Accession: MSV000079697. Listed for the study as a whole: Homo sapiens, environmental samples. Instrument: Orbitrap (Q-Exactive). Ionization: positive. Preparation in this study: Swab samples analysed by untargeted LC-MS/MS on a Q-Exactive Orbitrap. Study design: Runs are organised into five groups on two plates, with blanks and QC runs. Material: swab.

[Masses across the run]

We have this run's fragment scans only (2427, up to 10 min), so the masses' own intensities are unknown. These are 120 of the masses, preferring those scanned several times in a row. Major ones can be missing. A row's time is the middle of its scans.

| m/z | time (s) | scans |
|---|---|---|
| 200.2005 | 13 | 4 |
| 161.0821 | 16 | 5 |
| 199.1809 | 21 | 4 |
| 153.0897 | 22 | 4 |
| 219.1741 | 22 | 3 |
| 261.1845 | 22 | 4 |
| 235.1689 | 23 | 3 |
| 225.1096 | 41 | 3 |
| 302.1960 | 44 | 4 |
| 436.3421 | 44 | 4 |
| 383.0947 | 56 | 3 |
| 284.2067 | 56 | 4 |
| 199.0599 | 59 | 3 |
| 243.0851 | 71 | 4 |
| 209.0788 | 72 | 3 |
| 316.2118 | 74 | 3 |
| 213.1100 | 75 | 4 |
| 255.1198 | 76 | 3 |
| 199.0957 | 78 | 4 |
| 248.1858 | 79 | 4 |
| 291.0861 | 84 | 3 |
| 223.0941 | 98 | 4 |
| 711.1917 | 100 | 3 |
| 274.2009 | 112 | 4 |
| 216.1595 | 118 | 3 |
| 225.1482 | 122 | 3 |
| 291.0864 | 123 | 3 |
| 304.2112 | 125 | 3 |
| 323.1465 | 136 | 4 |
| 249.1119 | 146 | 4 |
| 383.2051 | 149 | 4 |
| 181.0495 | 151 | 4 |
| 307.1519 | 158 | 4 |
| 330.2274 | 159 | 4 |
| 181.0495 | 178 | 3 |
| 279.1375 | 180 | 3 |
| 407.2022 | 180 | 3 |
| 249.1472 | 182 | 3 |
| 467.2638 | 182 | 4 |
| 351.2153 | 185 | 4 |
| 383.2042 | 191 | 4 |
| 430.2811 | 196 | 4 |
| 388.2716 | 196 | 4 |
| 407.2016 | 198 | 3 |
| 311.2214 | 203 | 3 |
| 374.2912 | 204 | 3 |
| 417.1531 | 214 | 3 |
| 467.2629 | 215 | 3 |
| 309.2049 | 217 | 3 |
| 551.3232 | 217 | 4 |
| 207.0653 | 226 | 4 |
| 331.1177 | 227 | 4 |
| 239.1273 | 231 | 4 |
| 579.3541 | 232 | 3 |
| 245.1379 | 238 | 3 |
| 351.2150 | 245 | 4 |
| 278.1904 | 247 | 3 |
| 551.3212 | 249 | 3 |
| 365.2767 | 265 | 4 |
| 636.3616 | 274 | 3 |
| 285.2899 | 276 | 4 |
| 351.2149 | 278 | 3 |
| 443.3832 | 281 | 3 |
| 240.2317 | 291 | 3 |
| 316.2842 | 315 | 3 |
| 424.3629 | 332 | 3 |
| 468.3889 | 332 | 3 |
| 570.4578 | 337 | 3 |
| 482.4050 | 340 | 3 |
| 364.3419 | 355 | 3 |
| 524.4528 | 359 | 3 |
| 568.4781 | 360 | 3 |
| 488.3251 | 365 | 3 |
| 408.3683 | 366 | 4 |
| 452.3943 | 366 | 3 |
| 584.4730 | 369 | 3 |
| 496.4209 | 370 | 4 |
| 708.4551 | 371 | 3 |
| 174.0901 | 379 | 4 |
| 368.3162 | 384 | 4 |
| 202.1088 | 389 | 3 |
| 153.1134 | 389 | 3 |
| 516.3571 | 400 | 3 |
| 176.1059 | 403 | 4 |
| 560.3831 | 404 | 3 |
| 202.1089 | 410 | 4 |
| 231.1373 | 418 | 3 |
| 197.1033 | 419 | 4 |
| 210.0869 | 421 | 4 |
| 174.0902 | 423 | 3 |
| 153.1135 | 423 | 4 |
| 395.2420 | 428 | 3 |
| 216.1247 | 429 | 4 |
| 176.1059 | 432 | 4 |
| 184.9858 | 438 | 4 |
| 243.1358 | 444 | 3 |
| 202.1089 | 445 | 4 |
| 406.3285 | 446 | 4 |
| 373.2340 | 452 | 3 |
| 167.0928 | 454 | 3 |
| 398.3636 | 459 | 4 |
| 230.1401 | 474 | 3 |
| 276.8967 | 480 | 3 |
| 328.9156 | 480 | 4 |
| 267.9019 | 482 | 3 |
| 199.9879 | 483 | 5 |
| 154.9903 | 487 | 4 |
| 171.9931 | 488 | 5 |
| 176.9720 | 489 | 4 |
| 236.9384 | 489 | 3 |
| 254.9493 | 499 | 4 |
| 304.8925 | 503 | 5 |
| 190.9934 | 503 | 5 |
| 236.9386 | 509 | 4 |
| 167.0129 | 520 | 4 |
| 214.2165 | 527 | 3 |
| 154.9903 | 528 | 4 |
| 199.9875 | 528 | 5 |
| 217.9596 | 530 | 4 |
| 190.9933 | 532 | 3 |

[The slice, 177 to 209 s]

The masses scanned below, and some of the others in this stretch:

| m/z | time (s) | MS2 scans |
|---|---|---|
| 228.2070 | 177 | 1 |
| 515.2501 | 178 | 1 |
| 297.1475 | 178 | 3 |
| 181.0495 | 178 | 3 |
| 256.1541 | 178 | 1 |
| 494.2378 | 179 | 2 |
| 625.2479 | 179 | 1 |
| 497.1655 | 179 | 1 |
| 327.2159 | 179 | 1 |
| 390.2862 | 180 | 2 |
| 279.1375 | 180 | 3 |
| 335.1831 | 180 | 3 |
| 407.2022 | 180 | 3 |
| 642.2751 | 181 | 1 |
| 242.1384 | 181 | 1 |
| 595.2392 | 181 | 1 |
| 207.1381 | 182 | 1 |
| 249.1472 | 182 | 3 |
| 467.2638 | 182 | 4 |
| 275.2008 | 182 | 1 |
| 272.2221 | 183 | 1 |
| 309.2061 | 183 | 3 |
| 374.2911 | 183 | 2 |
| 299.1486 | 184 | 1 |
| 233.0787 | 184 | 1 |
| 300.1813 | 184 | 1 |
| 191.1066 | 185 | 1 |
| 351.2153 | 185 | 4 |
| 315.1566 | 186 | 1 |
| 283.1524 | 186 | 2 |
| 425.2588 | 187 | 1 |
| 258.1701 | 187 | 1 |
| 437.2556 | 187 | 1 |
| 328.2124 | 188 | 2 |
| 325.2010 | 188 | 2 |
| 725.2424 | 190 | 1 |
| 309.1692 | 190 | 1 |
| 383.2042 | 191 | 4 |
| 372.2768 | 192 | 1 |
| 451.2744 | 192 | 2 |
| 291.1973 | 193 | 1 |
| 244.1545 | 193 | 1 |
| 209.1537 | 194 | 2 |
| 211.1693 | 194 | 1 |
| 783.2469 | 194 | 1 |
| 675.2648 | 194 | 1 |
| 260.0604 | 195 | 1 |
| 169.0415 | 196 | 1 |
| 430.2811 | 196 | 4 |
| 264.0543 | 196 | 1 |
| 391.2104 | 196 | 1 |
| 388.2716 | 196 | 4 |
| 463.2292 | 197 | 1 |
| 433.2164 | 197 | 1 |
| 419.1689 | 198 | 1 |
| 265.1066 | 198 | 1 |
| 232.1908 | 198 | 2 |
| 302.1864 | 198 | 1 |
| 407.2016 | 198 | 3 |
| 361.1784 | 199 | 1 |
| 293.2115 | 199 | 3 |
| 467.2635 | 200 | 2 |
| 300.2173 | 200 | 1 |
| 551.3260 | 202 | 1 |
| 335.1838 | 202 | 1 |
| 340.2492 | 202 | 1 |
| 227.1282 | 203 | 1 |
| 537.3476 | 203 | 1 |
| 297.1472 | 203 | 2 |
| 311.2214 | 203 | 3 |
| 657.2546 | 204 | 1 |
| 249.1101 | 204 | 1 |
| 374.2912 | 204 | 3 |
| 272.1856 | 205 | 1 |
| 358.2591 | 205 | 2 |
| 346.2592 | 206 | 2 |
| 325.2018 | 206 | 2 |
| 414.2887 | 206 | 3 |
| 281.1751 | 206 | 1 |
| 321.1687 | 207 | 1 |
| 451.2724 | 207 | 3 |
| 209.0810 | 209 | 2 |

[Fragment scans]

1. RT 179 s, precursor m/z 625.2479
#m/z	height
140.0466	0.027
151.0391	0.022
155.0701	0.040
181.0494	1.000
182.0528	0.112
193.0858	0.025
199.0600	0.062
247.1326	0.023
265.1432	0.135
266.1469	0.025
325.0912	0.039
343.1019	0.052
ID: [M+H]+ of C30H40O14; a weak lead is COc1cc(C(=O)OCC2OC(OC3CC4(C)COC(C)(C3)C4(O)C=CC(C)=CC(=O)O)C(O)C(O)C2O)cc(OC)c1O or something close to it. Confidence 0.64. Likely class: Tannins.

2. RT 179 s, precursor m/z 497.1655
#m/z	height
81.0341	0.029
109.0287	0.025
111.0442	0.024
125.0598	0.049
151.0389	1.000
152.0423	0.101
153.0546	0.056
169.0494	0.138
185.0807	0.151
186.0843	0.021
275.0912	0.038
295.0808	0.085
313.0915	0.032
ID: [M+H]+ of C23H28O12; a weak lead is COc1cc(C(=O)OCC2OC(Oc3cc(OC)c(OC)c(OC)c3)C(O)C(O)C2O)ccc1O or something close to it. Confidence 0.53. Likely class: Tannins.

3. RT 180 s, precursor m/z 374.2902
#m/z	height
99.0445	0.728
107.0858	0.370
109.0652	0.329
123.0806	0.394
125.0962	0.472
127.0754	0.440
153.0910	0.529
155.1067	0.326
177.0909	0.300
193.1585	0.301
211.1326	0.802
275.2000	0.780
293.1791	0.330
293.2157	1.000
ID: Tentative composition C20H40NO5+. This spectrum alone may not be enough to confirm it. Confidence 0.51.

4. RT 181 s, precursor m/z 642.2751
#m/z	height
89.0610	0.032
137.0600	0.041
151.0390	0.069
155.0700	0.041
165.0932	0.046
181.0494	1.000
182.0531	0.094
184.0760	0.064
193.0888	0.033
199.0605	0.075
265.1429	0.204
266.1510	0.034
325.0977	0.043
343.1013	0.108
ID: Appears at about the same time as scan 1, and together they fit one molecule, C30H40O14, as [M+H]+ there and [M+NH4]+ here. [M+NH4]+ of C30H40O14; a weak lead is COc1cc(C(=O)OCC2OC(OC3CC4(C)COC(C)(C3)C4(O)C=CC(C)=CC(=O)O)C(O)C(O)C2O)cc(OC)c1O or something close to it. Confidence 0.57.

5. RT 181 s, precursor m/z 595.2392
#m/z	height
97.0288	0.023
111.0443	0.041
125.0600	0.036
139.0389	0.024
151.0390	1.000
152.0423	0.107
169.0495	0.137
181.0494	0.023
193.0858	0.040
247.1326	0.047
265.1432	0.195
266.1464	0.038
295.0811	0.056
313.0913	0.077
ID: Tentative composition C29H39O13+. Confidence 0.81.

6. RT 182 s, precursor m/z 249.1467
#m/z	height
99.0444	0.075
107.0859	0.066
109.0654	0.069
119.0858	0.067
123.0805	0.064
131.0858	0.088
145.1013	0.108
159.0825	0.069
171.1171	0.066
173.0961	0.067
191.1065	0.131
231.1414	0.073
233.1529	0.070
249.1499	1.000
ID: Fragments with one fitting formula: 145.1013 C11H13+, 123.0805 C8H11O+, 109.0654 C7H9O+, 107.0859 C8H11+, 99.0444 C5H7O2+.

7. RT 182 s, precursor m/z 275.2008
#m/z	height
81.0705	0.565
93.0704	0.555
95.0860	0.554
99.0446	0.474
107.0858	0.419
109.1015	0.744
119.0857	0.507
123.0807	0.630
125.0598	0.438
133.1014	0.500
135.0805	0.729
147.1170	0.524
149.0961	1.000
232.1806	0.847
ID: Fragments with one fitting formula: 149.0961 C10H13O+, 135.0805 C9H11O+, 123.0807 C8H11O+, 109.1015 C8H13+, 81.0705 C6H9+.

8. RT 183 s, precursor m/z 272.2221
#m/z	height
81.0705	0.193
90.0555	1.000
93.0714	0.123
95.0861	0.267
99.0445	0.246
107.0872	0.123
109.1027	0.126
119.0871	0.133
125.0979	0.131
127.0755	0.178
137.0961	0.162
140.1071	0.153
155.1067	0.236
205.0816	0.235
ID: C15H30NO3+; most likely C15H29NO3 as [M+H]+. No structure assigned. Confidence 0.90. Likely class: Carboxylic acids and derivatives.

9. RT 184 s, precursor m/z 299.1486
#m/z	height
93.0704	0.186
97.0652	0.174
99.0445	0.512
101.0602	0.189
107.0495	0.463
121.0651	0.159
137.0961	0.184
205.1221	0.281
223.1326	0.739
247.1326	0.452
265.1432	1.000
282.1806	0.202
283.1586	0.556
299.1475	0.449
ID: Losses from the precursor: C6H10O5 to 137.0961. Composition C15H23O6+; not identified further. This scan alone may not settle the call. Confidence 0.93.

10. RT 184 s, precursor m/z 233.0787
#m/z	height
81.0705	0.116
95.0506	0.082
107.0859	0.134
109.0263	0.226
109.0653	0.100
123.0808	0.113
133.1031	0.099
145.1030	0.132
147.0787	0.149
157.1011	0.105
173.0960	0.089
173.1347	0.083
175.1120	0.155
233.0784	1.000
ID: Losses from the precursor: C3H2O3 to 147.0787. Tentative composition C11H14NaO4+. This scan alone may not settle the call.

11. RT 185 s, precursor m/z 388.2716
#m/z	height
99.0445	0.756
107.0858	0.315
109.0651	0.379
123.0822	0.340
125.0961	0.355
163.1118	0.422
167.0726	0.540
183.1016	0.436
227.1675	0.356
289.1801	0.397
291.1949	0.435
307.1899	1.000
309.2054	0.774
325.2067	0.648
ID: Fragments with one fitting formula: 163.1118 C11H15O+, 125.0961 C8H13O+, 109.0651 C7H9O+, 107.0858 C8H11+, 99.0445 C5H7O2+.

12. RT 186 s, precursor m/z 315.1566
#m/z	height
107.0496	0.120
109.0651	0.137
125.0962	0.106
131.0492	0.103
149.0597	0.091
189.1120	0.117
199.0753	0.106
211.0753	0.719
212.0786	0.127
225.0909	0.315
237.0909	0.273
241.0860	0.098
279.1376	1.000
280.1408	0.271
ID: Composition C17H24NaO4+; not identified further. Another ion of the same compound would help confirm this.

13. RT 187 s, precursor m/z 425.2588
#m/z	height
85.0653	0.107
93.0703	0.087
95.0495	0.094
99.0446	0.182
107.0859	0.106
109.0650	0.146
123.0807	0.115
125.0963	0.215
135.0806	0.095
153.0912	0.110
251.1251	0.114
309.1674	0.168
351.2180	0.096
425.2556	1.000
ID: Fragments with one fitting formula: 125.0963 C8H13O+, 123.0807 C8H11O+, 109.0650 C7H9O+, 99.0446 C5H7O2+, 85.0653 C5H9O+.

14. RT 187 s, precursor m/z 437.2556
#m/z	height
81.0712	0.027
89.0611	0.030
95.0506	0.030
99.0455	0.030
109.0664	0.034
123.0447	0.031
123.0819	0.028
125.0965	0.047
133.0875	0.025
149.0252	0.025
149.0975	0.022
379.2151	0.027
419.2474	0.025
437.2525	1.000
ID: Fragments with one fitting formula: 125.0965 C8H13O+, 123.0447 C7H7O2+.

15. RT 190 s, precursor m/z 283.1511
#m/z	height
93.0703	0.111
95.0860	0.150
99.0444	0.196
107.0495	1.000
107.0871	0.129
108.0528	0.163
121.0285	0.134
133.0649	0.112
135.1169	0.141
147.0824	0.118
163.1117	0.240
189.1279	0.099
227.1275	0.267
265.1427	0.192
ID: Fragments with one fitting formula: 99.0444 C5H7O2+, 95.0860 C7H11+, 93.0703 C7H9+.

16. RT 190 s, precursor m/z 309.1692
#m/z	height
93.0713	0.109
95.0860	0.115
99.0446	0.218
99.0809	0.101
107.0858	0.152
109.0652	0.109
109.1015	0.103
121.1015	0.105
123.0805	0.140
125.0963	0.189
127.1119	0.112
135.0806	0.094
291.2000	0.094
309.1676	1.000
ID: Fragments with one fitting formula: 125.0963 C8H13O+, 123.0805 C8H11O+, 107.0858 C8H11+, 99.0446 C5H7O2+, 95.0860 C7H11+. Tentative formulas, best first: C17H25O5+, score 0.74.

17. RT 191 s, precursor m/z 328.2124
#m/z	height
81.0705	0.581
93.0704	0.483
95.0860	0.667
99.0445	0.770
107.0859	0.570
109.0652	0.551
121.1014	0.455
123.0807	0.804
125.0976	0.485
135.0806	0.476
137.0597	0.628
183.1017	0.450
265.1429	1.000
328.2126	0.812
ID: Tentative composition C17H30NO5+. Another ion of the same compound would help confirm this. Confidence 0.90.

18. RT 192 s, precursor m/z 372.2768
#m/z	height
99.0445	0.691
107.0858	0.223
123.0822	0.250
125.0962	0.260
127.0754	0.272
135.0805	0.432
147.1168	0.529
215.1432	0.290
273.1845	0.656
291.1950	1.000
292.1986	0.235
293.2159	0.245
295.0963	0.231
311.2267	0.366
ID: Fragments with one fitting formula: 147.1168 C11H15+, 135.0805 C9H11O+, 127.0754 C7H11O2+, 125.0962 C8H13O+, 99.0445 C5H7O2+.

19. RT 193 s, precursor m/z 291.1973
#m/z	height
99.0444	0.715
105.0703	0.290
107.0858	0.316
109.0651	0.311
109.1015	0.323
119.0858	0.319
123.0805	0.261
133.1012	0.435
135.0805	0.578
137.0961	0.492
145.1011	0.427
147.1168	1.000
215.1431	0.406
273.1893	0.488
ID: C18H27O3+; most likely C18H26O3 as [M+H]+. No structure assigned. Confidence 0.80.

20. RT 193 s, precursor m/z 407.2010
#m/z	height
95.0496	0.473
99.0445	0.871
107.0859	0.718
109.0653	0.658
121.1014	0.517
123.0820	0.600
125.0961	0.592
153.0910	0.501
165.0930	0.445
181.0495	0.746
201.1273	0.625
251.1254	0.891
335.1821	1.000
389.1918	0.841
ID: Losses from the precursor: H2O to 389.1918. Fragments with one fitting formula: 125.0961 C8H13O+, 121.1014 C9H13+, 109.0653 C7H9O+, 107.0859 C8H11+, 99.0445 C5H7O2+.

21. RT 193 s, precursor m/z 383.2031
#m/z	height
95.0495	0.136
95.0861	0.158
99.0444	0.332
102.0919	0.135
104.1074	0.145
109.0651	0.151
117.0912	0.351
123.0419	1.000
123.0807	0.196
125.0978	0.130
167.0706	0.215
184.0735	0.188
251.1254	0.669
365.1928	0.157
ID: Losses from the precursor: H2O to 365.1928. Fragments with one fitting formula: 123.0807 C8H11O+, 117.0912 C6H13O2+, 109.0651 C7H9O+, 99.0444 C5H7O2+, 95.0861 C7H11+.

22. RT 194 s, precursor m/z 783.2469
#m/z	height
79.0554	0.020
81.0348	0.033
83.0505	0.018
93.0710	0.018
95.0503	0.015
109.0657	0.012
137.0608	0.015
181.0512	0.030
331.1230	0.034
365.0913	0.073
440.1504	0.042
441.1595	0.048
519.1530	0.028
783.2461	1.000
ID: C37H44NaO17+; most likely C37H44O17 as [M+Na]+. No structure assigned. This scan alone may not settle the call. Confidence 0.85.
Ranked candidates for C37H44O17 [M+Na]+:
- COc1cc(C(=O)OCC2OC(Oc3c(OC)cc(C4OCC5C(c6cc(OC)c(O)c(OC)c6)OCC45)cc3OC)C(O)C(O)C2O)cc(OC)c1O (in silico) (15%)
- other (85%)

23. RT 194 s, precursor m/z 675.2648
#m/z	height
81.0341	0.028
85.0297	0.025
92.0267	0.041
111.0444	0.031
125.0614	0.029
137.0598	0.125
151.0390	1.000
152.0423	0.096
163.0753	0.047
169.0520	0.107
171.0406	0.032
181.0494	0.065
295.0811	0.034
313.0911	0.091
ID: [M+H]+ of C34H42O14; a weak lead is COc1cc(CC(CO)C(CO)Cc2ccc(OC3OC(COC(=O)c4ccc(O)c(OC)c4)C(O)C(O)C3O)c(OC)c2)ccc1O or something close to it. Confidence 0.52. Likely class: Lignan glycosides.
Ranked candidates for C34H42O14 [M+H]+:
- COc1cc(CC(CO)C(CO)Cc2ccc(OC3OC(COC(=O)c4ccc(O)c(OC)c4)C(O)C(O)C3O)c(OC)c2)ccc1O (41%)
- other (59%)

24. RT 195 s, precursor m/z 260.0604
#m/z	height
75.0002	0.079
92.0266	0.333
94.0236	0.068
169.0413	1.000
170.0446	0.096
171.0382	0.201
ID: Tentative formulas, best first: C12H16Cl2NO+, score 0.33.

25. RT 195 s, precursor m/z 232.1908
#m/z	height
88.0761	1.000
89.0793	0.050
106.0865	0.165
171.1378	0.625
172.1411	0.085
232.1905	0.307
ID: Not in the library, but it fragments like Lauryl diethanolamide (CCCCCCCCCCCC(=O)N(CCO)CCO) offset by -56.0626 = -C4H8. Likely C12H25NO3, observed as [M+H]+. Suggests C4H8 fewer (shorter chain). The formula is firmer than the structure.

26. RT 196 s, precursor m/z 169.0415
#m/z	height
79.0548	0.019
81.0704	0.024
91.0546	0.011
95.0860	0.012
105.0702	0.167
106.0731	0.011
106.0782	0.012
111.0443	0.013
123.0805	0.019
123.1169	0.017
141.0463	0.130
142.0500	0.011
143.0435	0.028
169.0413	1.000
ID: C9H10ClO+; most likely C9H9ClO as [M+H]+. No structure assigned. Confidence 0.91. Likely class: Benzene and substituted derivatives.

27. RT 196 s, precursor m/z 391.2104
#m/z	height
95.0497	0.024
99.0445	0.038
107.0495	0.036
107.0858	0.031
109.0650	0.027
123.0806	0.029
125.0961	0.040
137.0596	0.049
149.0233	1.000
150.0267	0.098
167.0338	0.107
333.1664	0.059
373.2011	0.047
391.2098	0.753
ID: Composition C22H31O6+; not identified further. This scan alone may not settle the call. Confidence 0.92.

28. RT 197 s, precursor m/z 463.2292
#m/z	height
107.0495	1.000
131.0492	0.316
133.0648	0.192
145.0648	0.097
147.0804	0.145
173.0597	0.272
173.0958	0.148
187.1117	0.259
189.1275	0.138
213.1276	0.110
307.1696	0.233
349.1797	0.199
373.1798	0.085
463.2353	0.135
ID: Fragments with one fitting formula: 107.0495 C7H7O+. Tentative formulas, best first: C21H39N2O5S2+, score 0.10.

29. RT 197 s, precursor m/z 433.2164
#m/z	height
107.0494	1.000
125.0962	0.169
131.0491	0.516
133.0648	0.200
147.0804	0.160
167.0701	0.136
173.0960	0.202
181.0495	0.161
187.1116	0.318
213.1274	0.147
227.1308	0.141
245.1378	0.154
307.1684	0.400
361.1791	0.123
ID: Fragments with one fitting formula: 125.0962 C8H13O+, 107.0494 C7H7O+.

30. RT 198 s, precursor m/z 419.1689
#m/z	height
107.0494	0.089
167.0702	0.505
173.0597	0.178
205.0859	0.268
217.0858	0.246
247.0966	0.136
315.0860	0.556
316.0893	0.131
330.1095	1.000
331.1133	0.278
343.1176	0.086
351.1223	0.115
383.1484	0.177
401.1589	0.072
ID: Losses from the precursor: 2 H2O to 383.1484. Likely syringaresinol, COc1cc(C2OCC3C(c4cc(OC)c(O)c(OC)c4)OCC23)cc(OC)c1O or a close isomer (C22H26O8, [M+H]+). Confidence 0.80.
Ranked candidates for C22H26O8 [M+H]+:
- syringaresinol, COc1cc(C2OCC3C(c4cc(OC)c(O)c(OC)c4)OCC23)cc(OC)c1O (33%)
- other (67%)

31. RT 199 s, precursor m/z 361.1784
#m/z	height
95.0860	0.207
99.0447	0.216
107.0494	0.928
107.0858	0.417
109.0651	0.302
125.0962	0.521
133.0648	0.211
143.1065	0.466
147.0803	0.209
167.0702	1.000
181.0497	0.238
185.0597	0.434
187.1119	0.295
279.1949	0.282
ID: Fragments with one fitting formula: 125.0962 C8H13O+, 109.0651 C7H9O+, 107.0858 C8H11+, 107.0494 C7H7O+, 99.0447 C5H7O2+. Tentative formulas, best first: C17H30O6P+, score 0.26; C24H25O3+, score 0.21.

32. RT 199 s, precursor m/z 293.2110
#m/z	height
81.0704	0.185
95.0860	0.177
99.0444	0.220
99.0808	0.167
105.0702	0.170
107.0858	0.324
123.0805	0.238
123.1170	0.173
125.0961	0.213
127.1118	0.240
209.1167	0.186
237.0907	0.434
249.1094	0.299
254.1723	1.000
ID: Composition C18H29O3+; not identified further. Confidence 1.00.

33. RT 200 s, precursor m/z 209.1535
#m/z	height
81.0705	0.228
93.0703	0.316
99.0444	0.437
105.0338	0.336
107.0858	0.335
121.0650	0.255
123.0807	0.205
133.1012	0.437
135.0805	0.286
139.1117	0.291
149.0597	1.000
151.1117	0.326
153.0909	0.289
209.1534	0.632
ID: Losses from the precursor: C4H8 to 153.0909. C13H21O2+; most likely C13H20O2 as [M+H]+. No structure assigned. Confidence 0.82.
Ranked candidates for C13H20O2 [M+H]+:
- CC(=O)C=CC12OC1(C)CCCC2(C)C (9%)
- CC1=CC(=O)CC(C)(C)C1C=CC(C)O (6%)
- other (85%)

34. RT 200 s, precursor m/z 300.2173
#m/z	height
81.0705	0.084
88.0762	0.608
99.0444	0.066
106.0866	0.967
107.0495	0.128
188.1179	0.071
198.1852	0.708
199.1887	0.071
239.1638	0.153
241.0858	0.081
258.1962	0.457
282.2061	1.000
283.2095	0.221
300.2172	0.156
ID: Losses from the precursor: H2O to 282.2061. Tentative composition C16H30NO4+. This scan alone may not settle the call. Confidence 0.80.

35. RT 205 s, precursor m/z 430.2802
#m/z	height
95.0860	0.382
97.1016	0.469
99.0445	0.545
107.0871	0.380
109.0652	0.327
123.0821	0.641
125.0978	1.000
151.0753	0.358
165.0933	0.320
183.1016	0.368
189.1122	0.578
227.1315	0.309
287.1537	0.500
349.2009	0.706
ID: Composition C22H40NO7+; not identified further. Confidence 0.98.

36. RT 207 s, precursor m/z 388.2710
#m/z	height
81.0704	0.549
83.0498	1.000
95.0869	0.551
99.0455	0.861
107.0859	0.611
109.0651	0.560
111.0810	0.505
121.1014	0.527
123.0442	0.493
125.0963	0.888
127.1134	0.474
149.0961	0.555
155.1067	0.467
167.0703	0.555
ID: Fragments with one fitting formula: 149.0961 C10H13O+, 125.0963 C8H13O+, 109.0651 C7H9O+, 107.0859 C8H11+, 83.0498 C5H7O+.

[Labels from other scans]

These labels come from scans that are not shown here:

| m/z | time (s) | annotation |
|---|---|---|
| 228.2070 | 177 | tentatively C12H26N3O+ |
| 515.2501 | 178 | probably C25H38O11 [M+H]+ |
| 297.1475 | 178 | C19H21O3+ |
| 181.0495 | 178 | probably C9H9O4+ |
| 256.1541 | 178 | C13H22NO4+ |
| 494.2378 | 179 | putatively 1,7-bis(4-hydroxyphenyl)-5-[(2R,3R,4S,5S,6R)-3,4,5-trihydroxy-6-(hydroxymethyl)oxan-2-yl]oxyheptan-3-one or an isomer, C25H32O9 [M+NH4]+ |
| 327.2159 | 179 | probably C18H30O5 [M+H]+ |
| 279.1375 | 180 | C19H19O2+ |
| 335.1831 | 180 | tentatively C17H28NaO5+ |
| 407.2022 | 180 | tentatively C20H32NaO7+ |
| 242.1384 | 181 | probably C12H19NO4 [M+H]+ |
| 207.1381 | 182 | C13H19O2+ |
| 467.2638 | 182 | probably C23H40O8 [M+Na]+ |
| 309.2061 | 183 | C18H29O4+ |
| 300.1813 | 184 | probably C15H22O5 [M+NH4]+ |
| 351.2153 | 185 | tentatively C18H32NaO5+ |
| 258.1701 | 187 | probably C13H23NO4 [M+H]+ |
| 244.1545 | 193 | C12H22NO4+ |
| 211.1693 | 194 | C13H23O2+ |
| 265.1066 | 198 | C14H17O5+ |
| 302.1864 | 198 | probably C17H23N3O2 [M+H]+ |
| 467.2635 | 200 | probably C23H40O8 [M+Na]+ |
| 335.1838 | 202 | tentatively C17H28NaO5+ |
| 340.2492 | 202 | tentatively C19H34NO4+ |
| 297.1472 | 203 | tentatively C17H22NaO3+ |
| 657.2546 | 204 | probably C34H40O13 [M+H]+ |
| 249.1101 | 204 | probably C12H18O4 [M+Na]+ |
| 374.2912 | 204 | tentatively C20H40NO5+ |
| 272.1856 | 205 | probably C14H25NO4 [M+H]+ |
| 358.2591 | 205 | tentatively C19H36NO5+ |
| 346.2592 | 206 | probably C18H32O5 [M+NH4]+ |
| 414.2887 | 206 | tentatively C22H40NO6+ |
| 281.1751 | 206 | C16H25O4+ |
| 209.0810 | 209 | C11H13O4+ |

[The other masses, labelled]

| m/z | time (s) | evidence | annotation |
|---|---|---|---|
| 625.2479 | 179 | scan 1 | tentatively COc1cc(C(=O)OCC2OC(OC3CC4(C)COC(C)(C3)C4(O)C=CC(C)=CC(=O)O)C(O)C(O)C2O)cc(OC)c1O or an isomer, C30H40O14 [M+H]+ |
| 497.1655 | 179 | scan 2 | tentatively COc1cc(C(=O)OCC2OC(Oc3cc(OC)c(OC)c(OC)c3)C(O)C(O)C2O)ccc1O or an isomer, C23H28O12 [M+H]+ |
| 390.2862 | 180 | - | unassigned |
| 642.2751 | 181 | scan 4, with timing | probably [M+NH4]+ of the molecule that gives 625.2479 (C30H40O14) |
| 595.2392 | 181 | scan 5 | tentatively C29H39O13+ |
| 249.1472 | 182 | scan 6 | unassigned |
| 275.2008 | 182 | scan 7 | unassigned |
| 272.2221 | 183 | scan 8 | probably C15H29NO3 [M+H]+ |
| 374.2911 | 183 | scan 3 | tentatively C20H40NO5+ |
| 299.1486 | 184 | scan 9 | probably C15H23O6+ |
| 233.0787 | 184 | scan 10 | tentatively C11H14NaO4+ |
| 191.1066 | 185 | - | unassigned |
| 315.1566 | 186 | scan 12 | probably C17H24NaO4+ |
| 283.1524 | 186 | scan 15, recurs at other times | unassigned (perhaps background, or a peak's tail) |
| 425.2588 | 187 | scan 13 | unassigned |
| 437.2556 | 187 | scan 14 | unassigned |
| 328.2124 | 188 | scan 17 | tentatively C17H30NO5+ |
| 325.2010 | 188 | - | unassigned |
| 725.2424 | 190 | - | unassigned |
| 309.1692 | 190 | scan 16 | unassigned |
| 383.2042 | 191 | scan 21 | unassigned |
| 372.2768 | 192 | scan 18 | unassigned |
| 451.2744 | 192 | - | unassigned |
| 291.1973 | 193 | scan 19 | probably C18H26O3 [M+H]+ |
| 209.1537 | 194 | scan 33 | probably C13H20O2 [M+H]+ |
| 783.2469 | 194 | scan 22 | probably C37H44O17 [M+Na]+ |
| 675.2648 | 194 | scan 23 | tentatively COc1cc(CC(CO)C(CO)Cc2ccc(OC3OC(COC(=O)c4ccc(O)c(OC)c4)C(O)C(O)C3O)c(OC)c2)ccc1O or an isomer, C34H42O14 [M+H]+ |
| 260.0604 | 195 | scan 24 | unassigned |
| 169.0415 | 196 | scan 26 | probably C9H9ClO [M+H]+ |
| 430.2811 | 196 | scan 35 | C22H40NO7+ |
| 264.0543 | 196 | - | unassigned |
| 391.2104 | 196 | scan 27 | probably C22H31O6+ |
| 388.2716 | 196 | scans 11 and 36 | unassigned |
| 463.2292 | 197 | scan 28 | unassigned |
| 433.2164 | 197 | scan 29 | unassigned |
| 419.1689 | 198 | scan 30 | likely syringaresinol or an isomer, C22H26O8 [M+H]+ |
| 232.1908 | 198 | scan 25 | probably C12H25NO3 [M+H]+ |
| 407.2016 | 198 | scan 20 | unassigned |
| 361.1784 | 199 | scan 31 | unassigned |
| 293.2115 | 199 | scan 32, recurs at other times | C18H29O3+ (perhaps background, or a peak's tail) |
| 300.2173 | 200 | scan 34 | tentatively C16H30NO4+ |
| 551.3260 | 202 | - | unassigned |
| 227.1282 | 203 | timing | probably [M+H]+ of the molecule that gives 249.1101 (C12H18O4) |
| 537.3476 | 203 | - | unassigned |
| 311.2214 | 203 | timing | probably [M+H-H2O]+ of the molecule that gives 346.2592 (C18H32O5) |
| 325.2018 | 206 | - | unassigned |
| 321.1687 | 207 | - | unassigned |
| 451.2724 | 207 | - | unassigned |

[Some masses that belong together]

- At 179 s, 2 masses probably come from one molecule, tentatively COc1cc(C(=O)OCC2OC(OC3CC4(C)COC(C)(C3)C4(O)C=CC(C)=CC(=O)O)C(O)C(O)C2O)cc(OC)c1O or an isomer (C30H40O14): 625.2479 [M+H]+ and 642.2751 [M+NH4]+.
- At 204 s, 2 masses probably come from one molecule, C12H18O4: 249.1101 [M+Na]+ and 227.1282 [M+H]+.
- At 206 s, 2 masses probably come from one molecule, C18H32O5: 346.2592 [M+NH4]+ and 311.2214 [M+H-H2O]+.